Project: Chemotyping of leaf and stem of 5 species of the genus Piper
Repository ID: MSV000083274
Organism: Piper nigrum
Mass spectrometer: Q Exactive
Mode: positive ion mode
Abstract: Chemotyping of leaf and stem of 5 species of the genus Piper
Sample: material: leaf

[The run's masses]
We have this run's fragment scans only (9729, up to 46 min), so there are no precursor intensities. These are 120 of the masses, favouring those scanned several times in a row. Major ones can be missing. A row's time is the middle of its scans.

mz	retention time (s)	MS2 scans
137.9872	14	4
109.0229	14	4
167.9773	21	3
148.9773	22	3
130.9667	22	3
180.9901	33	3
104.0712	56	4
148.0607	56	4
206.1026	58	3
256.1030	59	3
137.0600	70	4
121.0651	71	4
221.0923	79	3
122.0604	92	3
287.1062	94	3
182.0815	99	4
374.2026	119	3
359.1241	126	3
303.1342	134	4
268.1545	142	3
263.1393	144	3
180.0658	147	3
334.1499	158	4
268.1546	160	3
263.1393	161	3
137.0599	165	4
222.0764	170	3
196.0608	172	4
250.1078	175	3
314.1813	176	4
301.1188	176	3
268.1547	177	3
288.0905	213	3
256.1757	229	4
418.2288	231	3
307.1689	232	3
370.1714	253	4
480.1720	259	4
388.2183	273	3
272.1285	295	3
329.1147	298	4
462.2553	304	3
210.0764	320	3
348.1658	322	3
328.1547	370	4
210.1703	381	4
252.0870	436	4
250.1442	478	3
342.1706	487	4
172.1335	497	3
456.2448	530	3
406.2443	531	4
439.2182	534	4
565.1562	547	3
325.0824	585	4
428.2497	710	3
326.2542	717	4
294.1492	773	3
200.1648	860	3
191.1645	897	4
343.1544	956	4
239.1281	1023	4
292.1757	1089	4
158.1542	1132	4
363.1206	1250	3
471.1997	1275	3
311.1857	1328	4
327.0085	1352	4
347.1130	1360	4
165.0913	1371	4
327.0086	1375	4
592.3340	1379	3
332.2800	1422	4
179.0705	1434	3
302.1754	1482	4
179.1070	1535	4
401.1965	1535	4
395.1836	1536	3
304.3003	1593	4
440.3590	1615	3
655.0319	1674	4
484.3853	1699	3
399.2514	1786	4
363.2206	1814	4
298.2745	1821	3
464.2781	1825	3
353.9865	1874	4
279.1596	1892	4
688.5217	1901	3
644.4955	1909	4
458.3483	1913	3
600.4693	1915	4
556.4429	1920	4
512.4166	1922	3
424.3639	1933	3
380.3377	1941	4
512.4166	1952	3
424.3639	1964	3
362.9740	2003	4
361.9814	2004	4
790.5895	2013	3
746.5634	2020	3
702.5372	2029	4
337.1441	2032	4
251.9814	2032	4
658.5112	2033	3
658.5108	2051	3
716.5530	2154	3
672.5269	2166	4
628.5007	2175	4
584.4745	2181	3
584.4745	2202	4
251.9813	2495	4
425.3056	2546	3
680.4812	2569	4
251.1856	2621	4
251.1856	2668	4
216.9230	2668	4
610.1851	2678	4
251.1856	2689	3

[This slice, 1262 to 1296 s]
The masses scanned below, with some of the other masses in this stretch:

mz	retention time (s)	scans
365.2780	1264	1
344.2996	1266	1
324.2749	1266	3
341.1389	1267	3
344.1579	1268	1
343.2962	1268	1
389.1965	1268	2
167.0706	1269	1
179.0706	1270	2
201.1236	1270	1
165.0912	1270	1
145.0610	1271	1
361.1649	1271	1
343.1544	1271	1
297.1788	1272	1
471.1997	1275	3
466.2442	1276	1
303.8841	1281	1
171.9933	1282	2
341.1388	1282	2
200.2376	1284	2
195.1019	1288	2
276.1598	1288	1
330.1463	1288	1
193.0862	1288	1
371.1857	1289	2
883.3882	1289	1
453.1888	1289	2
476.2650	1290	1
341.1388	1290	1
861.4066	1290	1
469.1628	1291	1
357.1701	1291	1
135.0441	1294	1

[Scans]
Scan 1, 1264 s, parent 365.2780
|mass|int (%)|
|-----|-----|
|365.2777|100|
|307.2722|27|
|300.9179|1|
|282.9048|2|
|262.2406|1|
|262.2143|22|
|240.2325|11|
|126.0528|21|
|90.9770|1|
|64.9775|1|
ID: Lauramidopropyl betaine, CCCCCCCCCCCC(=O)NCCC[N+](C)(C)CC(=O)[O-] or a close isomer (C19H38N2O3, [M+Na]+). Class: Carboxylic acids and derivatives.
Assigned peaks: 365.2777 precursor; 307.2722 C17H36N2NaO+ loss of C2H2O2; 262.2143 C15H29NNaO+; 240.2325 C15H30NO+; 126.0528 C4H9NNaO2+

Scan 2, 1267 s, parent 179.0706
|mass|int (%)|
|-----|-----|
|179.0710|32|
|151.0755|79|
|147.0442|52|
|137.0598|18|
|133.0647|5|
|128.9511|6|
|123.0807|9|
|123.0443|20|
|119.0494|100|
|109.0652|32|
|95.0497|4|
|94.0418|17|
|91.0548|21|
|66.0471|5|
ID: Composition C10H11O3+; not identified further.
Assigned peaks: 179.0710 precursor; 151.0755 C9H11O2+ loss of CO; 147.0442 C9H7O2+ loss of CH4O; 137.0598 C8H9O2+ loss of C2H2O; 133.0647 C9H9O+ loss of CH2O2; 123.0807 C8H11O+ loss of C2O2; 123.0443 C7H7O2+ loss of C3H4O; 119.0494 C8H7O+ loss of C2H4O2; 109.0652 C7H9O+ loss of C3H2O2; 94.0418 C6H6O+•; 91.0548 C7H7+ loss of C3H4O3

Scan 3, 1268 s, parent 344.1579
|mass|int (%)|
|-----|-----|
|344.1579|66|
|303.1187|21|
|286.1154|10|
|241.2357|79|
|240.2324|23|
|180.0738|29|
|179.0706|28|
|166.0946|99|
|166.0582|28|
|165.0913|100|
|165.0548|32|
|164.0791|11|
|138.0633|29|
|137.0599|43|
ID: Composition C20H23O5+; not identified further. What was isolated is the M+1 isotope of that ion.

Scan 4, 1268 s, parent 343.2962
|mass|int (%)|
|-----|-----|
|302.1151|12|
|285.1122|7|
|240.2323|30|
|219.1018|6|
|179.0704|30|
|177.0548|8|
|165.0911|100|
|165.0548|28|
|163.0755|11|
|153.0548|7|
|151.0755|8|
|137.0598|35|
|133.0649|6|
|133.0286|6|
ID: Comes out with scan 1, and the two masses fit one molecule, C19H38N2O3, as [M+Na]+ there and [M+H]+ here. That would make the ion C19H39N2O3+.
Assigned peaks: 240.2323 C15H30NO+; 165.0911 C10H13O2+; 163.0755 C10H11O2+; 153.0548 C8H9O3+; 151.0755 C9H11O2+; 137.0598 C8H9O2+; 133.0649 C9H9O+

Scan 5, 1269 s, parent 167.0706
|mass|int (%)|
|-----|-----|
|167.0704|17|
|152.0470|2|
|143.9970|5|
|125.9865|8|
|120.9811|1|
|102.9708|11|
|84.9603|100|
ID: Tentative composition C9H11O3+. This spectrum alone may not be enough to confirm it. Some main peaks are unassigned, so the spectrum may be mixed.

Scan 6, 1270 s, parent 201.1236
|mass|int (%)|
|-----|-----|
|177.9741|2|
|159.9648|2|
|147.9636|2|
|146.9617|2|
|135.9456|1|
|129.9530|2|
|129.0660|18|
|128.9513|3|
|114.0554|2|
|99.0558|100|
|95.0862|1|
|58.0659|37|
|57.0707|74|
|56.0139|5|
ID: Composition C9H17N2O3+; not identified further.
Assigned peaks: 129.0660 C5H9N2O2+ loss of C4H8O; 99.0558 C4H7N2O+; 58.0659 C3H8N+; 57.0707 C4H9+; 56.0139 C2H2NO+

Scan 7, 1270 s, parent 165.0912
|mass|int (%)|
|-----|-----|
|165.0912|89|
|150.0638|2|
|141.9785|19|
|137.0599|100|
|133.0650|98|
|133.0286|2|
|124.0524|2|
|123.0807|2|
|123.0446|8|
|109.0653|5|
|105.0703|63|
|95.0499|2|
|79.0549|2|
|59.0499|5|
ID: Composition C10H13O2+; not identified further. Class: Phenols. Possibly formed in the source.
Assigned peaks: 165.0912 precursor; 137.0599 C8H9O2+ loss of C2H4; 133.0650 C9H9O+ loss of CH4O; 123.0446 C7H7O2+ loss of C3H6; 109.0653 C7H9O+ loss of C3H4O; 105.0703 C8H9+ loss of C2H4O2; 59.0499 C3H7O+

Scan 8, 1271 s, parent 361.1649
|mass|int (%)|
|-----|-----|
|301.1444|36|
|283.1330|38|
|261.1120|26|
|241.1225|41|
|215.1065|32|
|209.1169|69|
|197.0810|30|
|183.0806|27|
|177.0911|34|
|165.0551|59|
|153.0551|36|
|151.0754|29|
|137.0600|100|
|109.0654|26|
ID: Ion C20H25O6+, likely [M+H]+ of C20H24O6; structure open.
Assigned peaks: 301.1444 C18H21O4+ loss of C2H4O2; 283.1330 C18H19O3+ loss of C2H6O3; 261.1120 C15H17O4+; 241.1225 C16H17O2+; 215.1065 C14H15O2+; 209.1169 C12H17O3+; 197.0810 C10H13O4+; 183.0806 C13H11O+; 177.0911 C11H13O2+; 165.0551 C9H9O3+; 153.0551 C8H9O3+; 151.0754 C9H11O2+; 137.0600 C8H9O2+; 109.0654 C7H9O+

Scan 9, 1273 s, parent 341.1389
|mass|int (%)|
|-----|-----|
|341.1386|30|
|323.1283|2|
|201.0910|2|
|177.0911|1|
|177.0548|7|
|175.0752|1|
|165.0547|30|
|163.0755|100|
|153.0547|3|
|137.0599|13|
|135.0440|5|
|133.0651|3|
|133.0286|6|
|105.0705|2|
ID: Composition C20H21O5+; not identified further.
Assigned peaks: 341.1386 precursor; 177.0548 C10H9O3+; 165.0547 C9H9O3+; 163.0755 C10H11O2+; 137.0599 C8H9O2+; 135.0440 C8H7O2+; 133.0286 C8H5O2+

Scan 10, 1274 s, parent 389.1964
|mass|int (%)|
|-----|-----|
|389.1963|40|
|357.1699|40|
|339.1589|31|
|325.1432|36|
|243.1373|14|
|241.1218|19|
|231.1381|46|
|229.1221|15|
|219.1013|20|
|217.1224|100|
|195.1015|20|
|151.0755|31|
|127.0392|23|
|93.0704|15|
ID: Ion C22H29O6+, likely [M+H]+ of C22H28O6; structure open.
Assigned peaks: 389.1963 precursor; 357.1699 C21H25O5+ loss of CH4O; 339.1589 C21H23O4+; 325.1432 C20H21O4+; 241.1218 C16H17O2+; 231.1381 C15H19O2+; 229.1221 C15H17O2+; 219.1013 C13H15O3+; 217.1224 C14H17O2+; 195.1015 C11H15O3+; 151.0755 C9H11O2+; 127.0392 C6H7O3+; 93.0704 C7H9+

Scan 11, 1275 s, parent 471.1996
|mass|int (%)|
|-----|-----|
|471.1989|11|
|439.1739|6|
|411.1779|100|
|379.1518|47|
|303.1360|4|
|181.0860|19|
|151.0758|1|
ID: Ion C24H32NaO8+, likely [M+Na]+ of C24H32O8; structure open.
Assigned peaks: 471.1989 precursor; 439.1739 C23H28NaO7+ loss of CH4O; 411.1779 C22H28NaO6+ loss of C2H4O2; 379.1518 C21H24NaO5+ loss of C3H8O3; 303.1360 C19H20NaO2+; 181.0860 C10H13O3+

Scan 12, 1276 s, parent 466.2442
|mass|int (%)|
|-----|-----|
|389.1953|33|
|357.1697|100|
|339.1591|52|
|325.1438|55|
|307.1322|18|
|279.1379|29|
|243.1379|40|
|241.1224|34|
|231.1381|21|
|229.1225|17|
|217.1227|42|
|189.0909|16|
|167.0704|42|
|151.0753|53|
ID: Appears at about the same time as scan 11, and the two masses fit one molecule, C24H32O8, as [M+Na]+ there and [M+NH4]+ here. So this ion is probably C24H36NO8+.
Assigned peaks: 357.1697 C21H25O5+; 339.1591 C21H23O4+; 243.1379 C16H19O2+; 241.1224 C16H17O2+; 231.1381 C15H19O2+; 229.1225 C15H17O2+; 217.1227 C14H17O2+; 189.0909 C12H13O2+; 167.0704 C9H11O3+; 151.0753 C9H11O2+

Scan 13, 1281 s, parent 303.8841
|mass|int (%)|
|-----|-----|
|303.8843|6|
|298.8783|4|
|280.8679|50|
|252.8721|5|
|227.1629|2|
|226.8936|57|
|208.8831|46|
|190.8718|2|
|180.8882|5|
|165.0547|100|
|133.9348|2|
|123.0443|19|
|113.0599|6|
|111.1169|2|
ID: Reads as inorganic or metal-containing ion.

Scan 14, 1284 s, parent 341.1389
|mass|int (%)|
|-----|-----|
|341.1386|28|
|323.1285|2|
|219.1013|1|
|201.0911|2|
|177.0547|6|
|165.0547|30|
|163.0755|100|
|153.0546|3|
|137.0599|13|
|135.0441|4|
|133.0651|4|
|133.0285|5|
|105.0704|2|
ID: Composition C20H21O5+; not identified further.
Assigned peaks: 341.1386 precursor; 177.0547 C10H9O3+; 165.0547 C9H9O3+; 163.0755 C10H11O2+; 137.0599 C8H9O2+; 135.0441 C8H7O2+; 133.0651 C9H9O+; 133.0285 C8H5O2+

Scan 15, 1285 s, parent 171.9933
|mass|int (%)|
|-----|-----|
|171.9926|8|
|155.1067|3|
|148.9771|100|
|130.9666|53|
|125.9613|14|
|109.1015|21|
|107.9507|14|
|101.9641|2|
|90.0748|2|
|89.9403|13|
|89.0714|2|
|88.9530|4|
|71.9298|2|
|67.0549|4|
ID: Reads as inorganic or metal-containing ion.

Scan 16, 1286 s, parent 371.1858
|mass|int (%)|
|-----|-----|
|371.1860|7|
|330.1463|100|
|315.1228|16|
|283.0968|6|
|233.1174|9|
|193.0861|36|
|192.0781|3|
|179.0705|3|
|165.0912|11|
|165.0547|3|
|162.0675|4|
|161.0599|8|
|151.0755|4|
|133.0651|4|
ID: Composition C22H27O5+; not identified further.
Assigned peaks: 371.1860 precursor; 330.1463 C19H22O5+•; 315.1228 C18H19O5+ loss of C4H8; 283.0968 C17H15O4+ loss of C5H12O; 233.1174 C14H17O3+; 193.0861 C11H13O3+; 165.0912 C10H13O2+; 161.0599 C10H9O2+; 151.0755 C9H11O2+

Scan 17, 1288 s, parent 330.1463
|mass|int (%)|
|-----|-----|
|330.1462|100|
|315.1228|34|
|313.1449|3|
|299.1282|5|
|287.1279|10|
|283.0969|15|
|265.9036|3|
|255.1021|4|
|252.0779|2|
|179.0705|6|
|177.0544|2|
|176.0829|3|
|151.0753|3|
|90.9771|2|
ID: Tentative formulas, best first: C17H20N3O4+ 0.08. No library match.

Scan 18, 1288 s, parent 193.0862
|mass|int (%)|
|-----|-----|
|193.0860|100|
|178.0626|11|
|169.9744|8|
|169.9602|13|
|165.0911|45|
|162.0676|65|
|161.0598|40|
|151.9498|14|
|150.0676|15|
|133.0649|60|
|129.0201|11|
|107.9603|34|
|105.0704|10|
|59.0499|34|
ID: Composition C11H13O3+; not identified further. Possibly formed in the source.
Assigned peaks: 193.0860 precursor; 178.0626 C10H10O3+•; 165.0911 C10H13O2+ loss of CO; 162.0676 C10H10O2+•; 161.0598 C10H9O2+ loss of CH4O; 150.0676 C9H10O2+•; 133.0649 C9H9O+ loss of C2H4O2; 105.0704 C8H9+ loss of C3H4O3; 59.0499 C3H7O+

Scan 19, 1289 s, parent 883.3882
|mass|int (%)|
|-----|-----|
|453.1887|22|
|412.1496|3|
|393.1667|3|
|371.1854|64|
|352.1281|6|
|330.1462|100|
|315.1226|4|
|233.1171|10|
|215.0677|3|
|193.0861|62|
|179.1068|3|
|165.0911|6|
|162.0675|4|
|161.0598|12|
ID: Likely C=CCc1cc(OC)c(OC(C)C(OC(C)=O)c2ccc(OC)c(OC)c2)c(OC)c1 or a close isomer (C24H30O7, [2M+Na]+). This ion alone may not settle the call.
Assigned peaks: 453.1887 C24H30NaO7+; 371.1854 C22H27O5+; 330.1462 C19H22O5+•; 233.1171 C14H17O3+; 193.0861 C11H13O3+; 165.0911 C10H13O2+; 161.0598 C10H9O2+

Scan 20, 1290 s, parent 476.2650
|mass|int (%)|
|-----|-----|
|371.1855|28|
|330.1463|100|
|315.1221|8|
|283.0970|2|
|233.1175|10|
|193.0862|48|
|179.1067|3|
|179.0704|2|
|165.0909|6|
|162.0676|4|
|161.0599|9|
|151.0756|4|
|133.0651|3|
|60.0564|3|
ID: Ion C26H38NO7+, likely [M+NH4]+ of C26H34O7; structure open.
Assigned peaks: 371.1855 C22H27O5+; 330.1463 C19H22O5+•; 233.1175 C14H17O3+; 193.0862 C11H13O3+; 165.0909 C10H13O2+; 161.0599 C10H9O2+

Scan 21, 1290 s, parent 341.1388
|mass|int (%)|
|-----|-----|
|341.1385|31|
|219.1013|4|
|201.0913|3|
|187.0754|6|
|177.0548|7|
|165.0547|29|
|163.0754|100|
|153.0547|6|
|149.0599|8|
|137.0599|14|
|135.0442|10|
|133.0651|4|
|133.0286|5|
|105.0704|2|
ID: Composition C20H21O5+; not identified further.
Assigned peaks: 341.1385 precursor; 219.1013 C13H15O3+; 187.0754 C12H11O2+; 177.0548 C10H9O3+; 165.0547 C9H9O3+; 163.0754 C10H11O2+; 153.0547 C8H9O3+; 149.0599 C9H9O2+; 137.0599 C8H9O2+; 135.0442 C8H7O2+; 133.0286 C8H5O2+

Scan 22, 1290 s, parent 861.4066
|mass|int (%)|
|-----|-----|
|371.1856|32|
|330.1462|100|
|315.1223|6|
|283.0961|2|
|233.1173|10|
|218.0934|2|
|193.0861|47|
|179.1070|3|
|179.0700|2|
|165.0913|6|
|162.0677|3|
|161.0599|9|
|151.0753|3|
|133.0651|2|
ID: Appears at about the same time as scan 19, and together they fit one molecule, C24H30O7, as [2M+Na]+ there and [2M+H]+ here. Likely C=CCc1cc(OC)c(OC(C)C(OC(C)=O)c2ccc(OC)c(OC)c2)c(OC)c1 or a close isomer (C24H30O7, [2M+H]+). This ion alone may not settle the call.
Assigned peaks: 371.1856 C22H27O5+; 330.1462 C19H22O5+•; 233.1173 C14H17O3+; 193.0861 C11H13O3+; 165.0913 C10H13O2+; 161.0599 C10H9O2+

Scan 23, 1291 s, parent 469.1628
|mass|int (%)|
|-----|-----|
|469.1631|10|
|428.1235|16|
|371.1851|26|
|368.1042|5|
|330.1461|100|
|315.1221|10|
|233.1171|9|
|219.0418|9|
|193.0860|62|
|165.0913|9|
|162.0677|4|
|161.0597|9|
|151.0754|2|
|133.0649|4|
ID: Elutes with scan 19, and the two masses fit one molecule, C24H30O7, as [2M+Na]+ there and [M+K]+ here. Without that clue: Mass differences fit H3PO4 to 371.1851. Fragments with one fitting formula: 165.0913 C10H13O2+. Formula: undetermined. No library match.

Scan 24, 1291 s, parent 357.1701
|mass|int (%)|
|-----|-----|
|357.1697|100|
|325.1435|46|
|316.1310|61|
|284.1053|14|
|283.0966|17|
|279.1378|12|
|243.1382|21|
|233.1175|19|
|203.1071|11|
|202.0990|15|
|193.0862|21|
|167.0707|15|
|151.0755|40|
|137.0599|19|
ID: Composition C21H25O5+; not identified further.
Assigned peaks: 357.1697 precursor; 325.1435 C20H21O4+ loss of CH4O; 316.1310 C18H20O5+•; 284.1053 C17H16O4+•; 283.0966 C17H15O4+ loss of C4H10O; 279.1378 C19H19O2+ loss of C2H6O3; 243.1382 C16H19O2+; 233.1175 C14H17O3+; 203.1071 C13H15O2+; 202.0990 C13H14O2+•; 193.0862 C11H13O3+; 167.0707 C9H11O3+; 151.0755 C9H11O2+; 137.0599 C8H9O2+

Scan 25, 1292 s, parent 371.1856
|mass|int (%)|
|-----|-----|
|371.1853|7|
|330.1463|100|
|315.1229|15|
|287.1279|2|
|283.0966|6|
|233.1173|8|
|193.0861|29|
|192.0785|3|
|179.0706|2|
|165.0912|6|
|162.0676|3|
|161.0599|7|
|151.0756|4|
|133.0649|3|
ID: Composition C22H27O5+; not identified further.
Assigned peaks: 371.1853 precursor; 330.1463 C19H22O5+•; 315.1229 C18H19O5+ loss of C4H8; 283.0966 C17H15O4+ loss of C5H12O; 233.1173 C14H17O3+; 193.0861 C11H13O3+; 165.0912 C10H13O2+; 161.0599 C10H9O2+

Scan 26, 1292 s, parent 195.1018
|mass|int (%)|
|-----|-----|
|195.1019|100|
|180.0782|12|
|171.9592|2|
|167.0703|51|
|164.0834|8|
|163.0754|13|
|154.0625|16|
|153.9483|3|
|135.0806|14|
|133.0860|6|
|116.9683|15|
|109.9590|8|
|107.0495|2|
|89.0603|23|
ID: Composition C11H15O3+; not identified further. Possibly formed in the source.
Assigned peaks: 195.1019 precursor; 180.0782 C10H12O3+•; 167.0703 C9H11O3+ loss of C2H4; 164.0834 C10H12O2+•; 163.0754 C10H11O2+ loss of CH4O; 154.0625 C8H10O3+•; 135.0806 C9H11O+ loss of C2H4O2; 107.0495 C7H7O+ loss of C4H8O2

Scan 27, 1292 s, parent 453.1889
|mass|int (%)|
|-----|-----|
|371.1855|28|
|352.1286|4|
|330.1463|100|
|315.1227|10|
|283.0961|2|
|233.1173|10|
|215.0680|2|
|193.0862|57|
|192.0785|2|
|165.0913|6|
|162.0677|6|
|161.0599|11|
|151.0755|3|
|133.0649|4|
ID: Ion C24H30NaO7+, likely [M+Na]+ of C24H30O7; structure open.
Assigned peaks: 371.1855 C22H27O5+ loss of C2H3NaO2; 330.1463 C19H22O5+•; 315.1227 C18H19O5+; 233.1173 C14H17O3+; 193.0862 C11H13O3+; 165.0913 C10H13O2+; 161.0599 C10H9O2+
Structure candidates for C24H30O7 [M+Na]+, most likely first: Piperkadsin b, C=CCC1(C(C)C(OC(C)=O)c2ccc(OC)c(OC)c2)C=C(OC)C(OC)=CC1=O: 19%; C=CCc1cc(OC)c(OC)cc1OC(C)C(OC(C)=O)c1ccc(OC)c(OC)c1: 15%; C=CCc1ccc(OC)c(OC(C)C(OC(C)=O)c2ccc(OC)c(OC)c2)c1OC: 4%; not listed: 62%

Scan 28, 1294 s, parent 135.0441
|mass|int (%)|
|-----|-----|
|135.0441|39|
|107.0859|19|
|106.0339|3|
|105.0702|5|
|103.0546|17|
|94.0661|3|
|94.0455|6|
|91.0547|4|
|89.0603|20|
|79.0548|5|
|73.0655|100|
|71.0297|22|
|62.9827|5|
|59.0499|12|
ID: Composition C8H7O2+; not identified further. Possibly formed in the source. Some main peaks are unassigned, so the spectrum may be mixed.

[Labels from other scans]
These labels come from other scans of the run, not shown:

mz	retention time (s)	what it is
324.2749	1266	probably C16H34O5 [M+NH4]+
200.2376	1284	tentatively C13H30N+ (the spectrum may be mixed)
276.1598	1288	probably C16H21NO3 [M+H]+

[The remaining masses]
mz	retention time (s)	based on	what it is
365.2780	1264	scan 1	Lauramidopropyl betaine or an isomer, C19H38N2O3 [M+Na]+, usually a lab contaminant
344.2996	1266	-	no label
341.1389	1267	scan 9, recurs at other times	C20H21O5+ (perhaps background, or a peak's tail)
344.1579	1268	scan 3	perhaps an isotope peak of C20H23O5+
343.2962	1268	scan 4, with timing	probably [M+H]+ of the molecule that gives 365.2780 (Lauramidopropyl betaine or an isomer), usually a lab contaminant
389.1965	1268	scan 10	probably C22H28O6 [M+H]+
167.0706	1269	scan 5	tentatively C9H11O3+ (the spectrum may be mixed)
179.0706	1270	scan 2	C10H11O3+
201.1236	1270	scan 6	C9H17N2O3+
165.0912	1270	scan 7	C10H13O2+
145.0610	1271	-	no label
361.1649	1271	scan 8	probably C20H24O6 [M+H]+
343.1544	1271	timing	probably [M+H-H2O]+ of the molecule that gives 361.1649 (C20H24O6)
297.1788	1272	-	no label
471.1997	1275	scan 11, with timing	probably [M+Na]+ of the molecule that gives 466.2442 (C24H32O8)
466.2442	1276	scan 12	probably C24H32O8 [M+NH4]+
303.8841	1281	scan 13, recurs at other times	probably an inorganic or metal-containing ion (perhaps background, or a peak's tail)
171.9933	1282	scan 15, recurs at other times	probably an inorganic or metal-containing ion (perhaps background, or a peak's tail)
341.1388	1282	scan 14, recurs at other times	C20H21O5+ (perhaps background, or a peak's tail)
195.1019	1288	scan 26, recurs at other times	C11H15O3+ (perhaps background, or a peak's tail)
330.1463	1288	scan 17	no label
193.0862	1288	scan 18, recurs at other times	C11H13O3+ (perhaps background, or a peak's tail)
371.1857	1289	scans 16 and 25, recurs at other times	C22H27O5+ (perhaps background, or a peak's tail)
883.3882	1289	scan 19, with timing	probably [2M+Na]+ of the molecule that gives 861.4066 (C24H30O7)
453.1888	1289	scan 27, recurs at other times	probably C24H30O7 [M+Na]+ (perhaps background, or a peak's tail)
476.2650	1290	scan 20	probably C26H34O7 [M+NH4]+
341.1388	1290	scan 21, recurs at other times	C20H21O5+ (perhaps background, or a peak's tail)
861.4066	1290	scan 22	likely C=CCc1cc(OC)c(OC(C)C(OC(C)=O)c2ccc(OC)c(OC)c2)c(OC)c1 or an isomer, C24H30O7 [2M+H]+
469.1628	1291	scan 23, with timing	probably [M+K]+ of the molecule that gives 861.4066 (C24H30O7)
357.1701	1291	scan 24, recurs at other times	C21H25O5+ (perhaps background, or a peak's tail)
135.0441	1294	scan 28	probably C8H7O2+ (the spectrum may be mixed)

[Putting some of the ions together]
- At 1264 s, 2 masses probably come from one molecule, Lauramidopropyl betaine or an isomer (C19H38N2O3), usually a lab contaminant: 365.2780 [M+Na]+ and 343.2962 [M+H]+.
- At 1271 s, 2 masses probably come from one molecule, C20H24O6: 361.1649 [M+H]+ and 343.1544 [M+H-H2O]+.
- At 1276 s, 2 masses probably come from one molecule, C24H32O8: 466.2442 [M+NH4]+ and 471.1997 [M+Na]+.
- At 1290 s, 3 masses probably come from one molecule, likely C=CCc1cc(OC)c(OC(C)C(OC(C)=O)c2ccc(OC)c(OC)c2)c(OC)c1 or an isomer (C24H30O7): 861.4066 [2M+H]+, 469.1628 [M+K]+ and 883.3882 [2M+Na]+.